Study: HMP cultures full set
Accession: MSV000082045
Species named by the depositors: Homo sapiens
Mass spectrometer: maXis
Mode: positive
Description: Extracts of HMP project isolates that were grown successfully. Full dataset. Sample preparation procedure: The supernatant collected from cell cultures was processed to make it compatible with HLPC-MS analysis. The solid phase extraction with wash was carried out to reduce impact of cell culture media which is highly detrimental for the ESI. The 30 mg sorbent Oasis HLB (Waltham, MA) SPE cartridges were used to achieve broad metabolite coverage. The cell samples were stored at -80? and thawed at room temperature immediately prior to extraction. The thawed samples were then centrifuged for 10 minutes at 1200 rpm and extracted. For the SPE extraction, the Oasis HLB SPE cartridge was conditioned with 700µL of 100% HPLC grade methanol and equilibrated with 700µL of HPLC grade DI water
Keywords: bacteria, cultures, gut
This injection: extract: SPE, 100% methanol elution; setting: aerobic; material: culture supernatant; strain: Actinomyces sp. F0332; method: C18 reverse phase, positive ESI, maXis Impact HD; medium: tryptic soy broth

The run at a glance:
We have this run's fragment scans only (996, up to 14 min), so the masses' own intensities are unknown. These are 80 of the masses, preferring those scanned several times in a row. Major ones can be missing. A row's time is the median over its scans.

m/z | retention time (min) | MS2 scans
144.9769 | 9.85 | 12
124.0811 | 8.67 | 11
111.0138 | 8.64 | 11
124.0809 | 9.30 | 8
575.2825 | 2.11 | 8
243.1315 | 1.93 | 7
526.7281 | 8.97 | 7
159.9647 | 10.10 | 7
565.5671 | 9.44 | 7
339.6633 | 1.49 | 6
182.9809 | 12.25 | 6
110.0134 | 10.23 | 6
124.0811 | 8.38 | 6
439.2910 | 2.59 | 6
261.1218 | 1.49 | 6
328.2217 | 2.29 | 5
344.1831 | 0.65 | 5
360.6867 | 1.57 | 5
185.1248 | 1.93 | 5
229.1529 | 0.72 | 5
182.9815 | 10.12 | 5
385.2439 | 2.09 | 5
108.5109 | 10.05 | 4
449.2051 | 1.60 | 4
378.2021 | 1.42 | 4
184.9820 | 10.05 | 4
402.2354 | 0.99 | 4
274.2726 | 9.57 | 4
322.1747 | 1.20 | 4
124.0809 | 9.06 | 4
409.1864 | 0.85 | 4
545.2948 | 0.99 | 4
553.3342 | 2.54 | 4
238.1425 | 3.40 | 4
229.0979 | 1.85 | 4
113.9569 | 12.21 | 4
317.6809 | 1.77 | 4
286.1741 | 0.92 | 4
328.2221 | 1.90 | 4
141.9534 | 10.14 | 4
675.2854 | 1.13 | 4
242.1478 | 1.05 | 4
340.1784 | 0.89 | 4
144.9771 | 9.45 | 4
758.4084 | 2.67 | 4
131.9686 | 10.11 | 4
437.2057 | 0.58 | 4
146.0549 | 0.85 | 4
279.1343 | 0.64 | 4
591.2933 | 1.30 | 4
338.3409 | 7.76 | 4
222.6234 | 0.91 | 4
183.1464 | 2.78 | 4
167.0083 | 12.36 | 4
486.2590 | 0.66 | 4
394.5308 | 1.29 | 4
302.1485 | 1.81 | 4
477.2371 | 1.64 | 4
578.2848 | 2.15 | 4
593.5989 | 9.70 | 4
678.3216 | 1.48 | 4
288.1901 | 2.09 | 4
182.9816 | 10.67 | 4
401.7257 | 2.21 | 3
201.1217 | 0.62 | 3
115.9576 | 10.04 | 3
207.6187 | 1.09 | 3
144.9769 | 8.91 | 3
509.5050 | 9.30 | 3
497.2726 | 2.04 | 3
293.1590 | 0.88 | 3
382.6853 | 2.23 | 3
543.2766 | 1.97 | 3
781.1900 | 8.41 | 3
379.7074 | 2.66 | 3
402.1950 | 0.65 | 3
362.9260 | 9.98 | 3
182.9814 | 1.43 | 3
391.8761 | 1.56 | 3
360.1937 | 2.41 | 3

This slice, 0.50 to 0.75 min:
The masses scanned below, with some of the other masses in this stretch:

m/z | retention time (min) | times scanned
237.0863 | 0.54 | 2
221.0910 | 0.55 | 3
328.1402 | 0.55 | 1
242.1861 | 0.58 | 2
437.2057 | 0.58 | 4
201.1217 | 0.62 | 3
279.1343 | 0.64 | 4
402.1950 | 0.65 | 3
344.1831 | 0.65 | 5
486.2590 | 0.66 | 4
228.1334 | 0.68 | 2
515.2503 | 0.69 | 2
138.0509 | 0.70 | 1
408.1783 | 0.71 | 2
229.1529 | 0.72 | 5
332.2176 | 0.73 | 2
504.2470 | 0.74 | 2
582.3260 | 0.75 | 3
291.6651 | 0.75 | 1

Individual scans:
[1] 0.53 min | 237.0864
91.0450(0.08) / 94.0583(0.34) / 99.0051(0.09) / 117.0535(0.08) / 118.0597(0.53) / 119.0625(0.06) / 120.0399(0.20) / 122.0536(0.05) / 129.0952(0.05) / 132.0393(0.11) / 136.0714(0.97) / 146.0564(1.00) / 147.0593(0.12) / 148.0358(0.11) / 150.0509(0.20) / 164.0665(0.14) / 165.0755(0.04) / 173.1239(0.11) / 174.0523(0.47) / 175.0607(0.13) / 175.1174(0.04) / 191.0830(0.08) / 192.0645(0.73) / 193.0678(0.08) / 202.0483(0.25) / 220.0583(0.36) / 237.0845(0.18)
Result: Composition C11H13N2O4+; not identified further. This scan alone may not settle the call. Much of the strong signal is not assigned to this ion.

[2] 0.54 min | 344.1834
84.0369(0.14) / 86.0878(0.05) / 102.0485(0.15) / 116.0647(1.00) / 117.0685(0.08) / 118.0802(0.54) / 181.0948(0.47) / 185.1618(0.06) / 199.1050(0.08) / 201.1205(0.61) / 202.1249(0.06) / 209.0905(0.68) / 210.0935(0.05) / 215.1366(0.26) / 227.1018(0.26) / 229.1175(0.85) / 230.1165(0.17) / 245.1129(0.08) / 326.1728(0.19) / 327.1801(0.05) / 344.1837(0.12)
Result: Likely formula C15H25N3O6 ([M+H]+, ion C15H26N3O6+).

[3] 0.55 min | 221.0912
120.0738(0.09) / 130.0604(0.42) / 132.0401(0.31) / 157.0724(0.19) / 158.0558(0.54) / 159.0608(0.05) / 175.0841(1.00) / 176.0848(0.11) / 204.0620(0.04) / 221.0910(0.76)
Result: Composition C11H13N2O3+; not identified further. This scan alone may not settle the call.

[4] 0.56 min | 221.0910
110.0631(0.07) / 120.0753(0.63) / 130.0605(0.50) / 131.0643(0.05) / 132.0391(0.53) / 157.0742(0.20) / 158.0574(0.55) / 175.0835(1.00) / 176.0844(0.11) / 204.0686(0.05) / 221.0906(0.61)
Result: Composition C11H13N2O3+; not identified further. This scan alone may not settle the call. Much of the strong signal is not assigned to this ion.

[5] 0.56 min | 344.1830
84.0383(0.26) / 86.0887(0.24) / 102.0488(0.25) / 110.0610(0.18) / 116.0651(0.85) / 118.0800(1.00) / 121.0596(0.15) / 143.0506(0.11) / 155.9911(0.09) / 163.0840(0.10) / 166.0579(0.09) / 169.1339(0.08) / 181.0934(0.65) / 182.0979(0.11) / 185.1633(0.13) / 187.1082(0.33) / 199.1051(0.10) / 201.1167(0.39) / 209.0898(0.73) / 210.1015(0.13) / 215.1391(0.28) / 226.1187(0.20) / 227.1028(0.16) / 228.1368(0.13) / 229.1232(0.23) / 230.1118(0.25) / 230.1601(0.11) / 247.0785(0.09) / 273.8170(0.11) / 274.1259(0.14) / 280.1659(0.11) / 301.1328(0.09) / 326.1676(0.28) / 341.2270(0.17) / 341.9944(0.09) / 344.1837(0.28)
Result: Ion formula probably C15H26N3O6+. This scan alone may not settle the call.

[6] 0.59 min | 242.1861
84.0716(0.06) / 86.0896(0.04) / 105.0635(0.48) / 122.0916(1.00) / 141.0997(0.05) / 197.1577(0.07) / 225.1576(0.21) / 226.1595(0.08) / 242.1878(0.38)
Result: Ion formula probably C12H24N3O2+. This scan alone may not settle the call.
Structure candidates for C12H23N3O2 [M+H]+, most likely first:
  0.14 3-(4-aminobutyl)-6-(2-methylpropyl)piperazine-2,5-dione, CC(C)CC1NC(=O)C(CCCCN)NC1=O
  0.86 none of these
Peak assignments:
  m/z 242.1878 precursor
  m/z 225.1576 C12H21N2O2+ (loss of NH3)
  m/z 122.0916 C3H12N3O2+ (loss of C9H12)

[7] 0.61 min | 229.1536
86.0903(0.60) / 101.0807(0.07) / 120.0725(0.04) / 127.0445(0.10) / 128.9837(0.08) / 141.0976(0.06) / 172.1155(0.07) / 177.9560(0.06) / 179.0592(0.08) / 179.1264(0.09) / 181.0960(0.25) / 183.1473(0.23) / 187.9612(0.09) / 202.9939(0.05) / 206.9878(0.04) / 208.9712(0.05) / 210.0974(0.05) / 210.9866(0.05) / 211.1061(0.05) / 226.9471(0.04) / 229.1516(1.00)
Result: Precursor loses CH2O2 to 183.1473.

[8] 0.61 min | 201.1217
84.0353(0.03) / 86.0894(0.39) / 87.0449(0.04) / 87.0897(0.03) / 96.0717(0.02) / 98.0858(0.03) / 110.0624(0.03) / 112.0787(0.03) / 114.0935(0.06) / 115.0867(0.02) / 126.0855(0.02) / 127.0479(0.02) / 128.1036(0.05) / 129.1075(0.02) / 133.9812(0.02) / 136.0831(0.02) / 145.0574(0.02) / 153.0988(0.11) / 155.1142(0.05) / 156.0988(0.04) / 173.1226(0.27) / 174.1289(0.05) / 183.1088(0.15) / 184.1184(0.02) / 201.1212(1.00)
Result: Ion formula probably C9H17N2O3+. This scan alone may not settle the call.

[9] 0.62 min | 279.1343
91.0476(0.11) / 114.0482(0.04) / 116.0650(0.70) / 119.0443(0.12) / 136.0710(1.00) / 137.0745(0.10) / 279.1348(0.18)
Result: Composition C14H19N2O4+; not identified further. This scan alone may not settle the call. Much of the strong signal is not assigned to this ion.

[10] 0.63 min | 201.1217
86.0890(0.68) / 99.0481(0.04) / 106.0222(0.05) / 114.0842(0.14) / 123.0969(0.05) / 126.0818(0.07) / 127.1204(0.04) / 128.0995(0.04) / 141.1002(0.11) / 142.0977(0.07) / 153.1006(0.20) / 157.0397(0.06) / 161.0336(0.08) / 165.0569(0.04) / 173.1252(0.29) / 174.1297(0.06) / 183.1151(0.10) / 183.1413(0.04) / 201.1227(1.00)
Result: Ion formula probably C9H17N2O3+. This scan alone may not settle the call.

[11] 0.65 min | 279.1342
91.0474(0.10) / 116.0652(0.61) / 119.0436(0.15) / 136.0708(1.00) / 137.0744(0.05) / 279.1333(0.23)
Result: Composition C14H19N2O4+; not identified further. This scan alone may not settle the call. Much of the strong signal is not assigned to this ion.

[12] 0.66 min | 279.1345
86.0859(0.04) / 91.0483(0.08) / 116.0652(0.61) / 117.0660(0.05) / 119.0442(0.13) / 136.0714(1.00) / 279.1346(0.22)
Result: Likely tyrosyl-proline, NC(Cc1ccc(O)cc1)C(=O)N1CCCC1C(=O)O or a close isomer (C14H18N2O4, [M+H]+). Class: Carboxylic acids and derivatives. This scan alone may not settle the call.
Structure candidates for C14H18N2O4 [M+H]+, most likely first:
  0.35 tyrosyl-proline, NC(Cc1ccc(O)cc1)C(=O)N1CCCC1C(=O)O
  0.65 none of these
Peak assignments:
  m/z 279.1346 precursor
  m/z 119.0442 C3H7N2O3+ (loss of C11H12O)

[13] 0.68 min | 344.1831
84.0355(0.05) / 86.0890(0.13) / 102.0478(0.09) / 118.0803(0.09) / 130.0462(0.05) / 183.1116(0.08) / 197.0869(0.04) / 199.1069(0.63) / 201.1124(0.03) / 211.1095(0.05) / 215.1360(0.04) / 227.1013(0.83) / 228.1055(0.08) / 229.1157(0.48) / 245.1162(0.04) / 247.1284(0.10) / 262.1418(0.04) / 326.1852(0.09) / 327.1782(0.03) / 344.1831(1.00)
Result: Likely formula C15H25N3O6 ([M+H]+, ion C15H26N3O6+). This scan alone may not settle the call.
Structure candidates for C15H25N3O6 [M+H]+, most likely first:
  0.06 NCCCCC(NC(=O)CCC(=O)O)C(=O)N1CCCC1C(=O)O (in silico)
  0.04 NCCCCC(NC(=O)C1CCCN1C(=O)CCC(=O)O)C(=O)O (in silico)
  0.90 none of these
Peak assignments:
  m/z 344.1831 precursor
  m/z 247.1284 C10H19N2O5+ (loss of C5H7NO)
  m/z 227.1013 C10H15N2O4+ (loss of C5H11NO2)
  m/z 199.1069 C9H15N2O3+ (loss of C6H11NO3)
  m/z 183.1116 C9H15N2O2+ (loss of C6H11NO4)

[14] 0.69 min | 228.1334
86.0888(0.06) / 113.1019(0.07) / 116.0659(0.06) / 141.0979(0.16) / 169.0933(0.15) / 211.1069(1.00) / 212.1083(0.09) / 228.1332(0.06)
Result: Likely formula C10H17N3O3 ([M+H]+, ion C10H18N3O3+). Class: Carboxylic acids and derivatives. This scan alone may not settle the call.
Structure candidates for C10H17N3O3 [M+H]+, most likely first:
  0.27 CC(C)CC1NC(=O)C(CC(N)=O)NC1=O
  0.11 Cordycedipeptide A, CCC(C)C1NC(=O)C(CC(N)=O)NC1=O
  0.62 none of these
Peak assignments:
  m/z 228.1332 precursor
  m/z 211.1069 C10H15N2O3+ (loss of NH3)

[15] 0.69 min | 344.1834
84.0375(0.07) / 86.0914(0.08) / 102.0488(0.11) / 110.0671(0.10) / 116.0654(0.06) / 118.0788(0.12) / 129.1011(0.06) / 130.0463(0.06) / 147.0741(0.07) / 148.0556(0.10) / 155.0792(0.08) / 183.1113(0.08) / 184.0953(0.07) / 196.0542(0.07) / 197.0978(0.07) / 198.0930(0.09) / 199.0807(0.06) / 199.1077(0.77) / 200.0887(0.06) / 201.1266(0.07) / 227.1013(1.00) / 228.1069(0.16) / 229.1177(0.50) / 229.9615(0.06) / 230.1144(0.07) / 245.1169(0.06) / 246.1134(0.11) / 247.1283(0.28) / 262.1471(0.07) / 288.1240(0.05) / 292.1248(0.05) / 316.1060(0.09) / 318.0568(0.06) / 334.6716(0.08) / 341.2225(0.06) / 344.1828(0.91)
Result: Likely formula C15H25N3O6 ([M+H]+, ion C15H26N3O6+). This scan alone may not settle the call.
Structure candidates for C15H25N3O6 [M+H]+, most likely first:
  0.06 NCCCCC(NC(=O)CCC(=O)O)C(=O)N1CCCC1C(=O)O (in silico)
  0.04 NCCCCC(NC(=O)C1CCCN1C(=O)CCC(=O)O)C(=O)O (in silico)
  0.90 none of these
Peak assignments:
  m/z 344.1828 precursor
  m/z 247.1283 C10H19N2O5+ (loss of C5H7NO)
  m/z 246.1134 C14H16NO3+
  m/z 229.1177 C10H17N2O4+ (loss of C5H9NO2)
  m/z 227.1013 C10H15N2O4+ (loss of C5H11NO2)
  m/z 201.1266 C14H17O+
  m/z 200.0887 C4H14N3O6+ (loss of C11H12)
  m/z 199.1077 C9H15N2O3+ (loss of C6H11NO3)
  m/z 184.0953 C9H14NO3+ (loss of C6H12N2O3)
  m/z 183.1113 C9H15N2O2+ (loss of C6H11NO4)
  m/z 129.1011 C6H13N2O+

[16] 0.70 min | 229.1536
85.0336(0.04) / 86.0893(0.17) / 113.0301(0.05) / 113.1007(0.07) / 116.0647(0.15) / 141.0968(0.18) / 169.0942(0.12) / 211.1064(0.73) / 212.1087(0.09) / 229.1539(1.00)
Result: Composition C11H21N2O3+; not identified further. This scan alone may not settle the call. Much of the strong signal is not assigned to this ion.

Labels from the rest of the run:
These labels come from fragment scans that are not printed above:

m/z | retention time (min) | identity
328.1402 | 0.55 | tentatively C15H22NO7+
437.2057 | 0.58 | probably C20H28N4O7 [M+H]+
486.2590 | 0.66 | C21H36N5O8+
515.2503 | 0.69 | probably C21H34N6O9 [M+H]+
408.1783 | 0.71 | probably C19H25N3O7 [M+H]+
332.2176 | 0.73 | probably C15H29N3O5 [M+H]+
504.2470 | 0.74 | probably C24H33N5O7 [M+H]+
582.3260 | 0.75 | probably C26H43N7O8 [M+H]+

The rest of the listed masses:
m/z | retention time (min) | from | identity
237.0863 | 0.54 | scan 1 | probably C11H13N2O4+ (the spectrum may be mixed)
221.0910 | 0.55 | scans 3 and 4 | probably C11H13N2O3+
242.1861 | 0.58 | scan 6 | tentatively C12H24N3O2+
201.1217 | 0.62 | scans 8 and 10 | tentatively C9H17N2O3+
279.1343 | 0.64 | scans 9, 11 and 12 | likely tyrosyl-proline or an isomer, C14H18N2O4 [M+H]+
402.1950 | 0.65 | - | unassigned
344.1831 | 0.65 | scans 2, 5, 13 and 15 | probably C15H25N3O6 [M+H]+
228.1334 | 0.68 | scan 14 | probably C10H17N3O3 [M+H]+
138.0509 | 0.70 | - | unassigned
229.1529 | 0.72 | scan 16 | probably C11H21N2O3+ (the spectrum may be mixed)
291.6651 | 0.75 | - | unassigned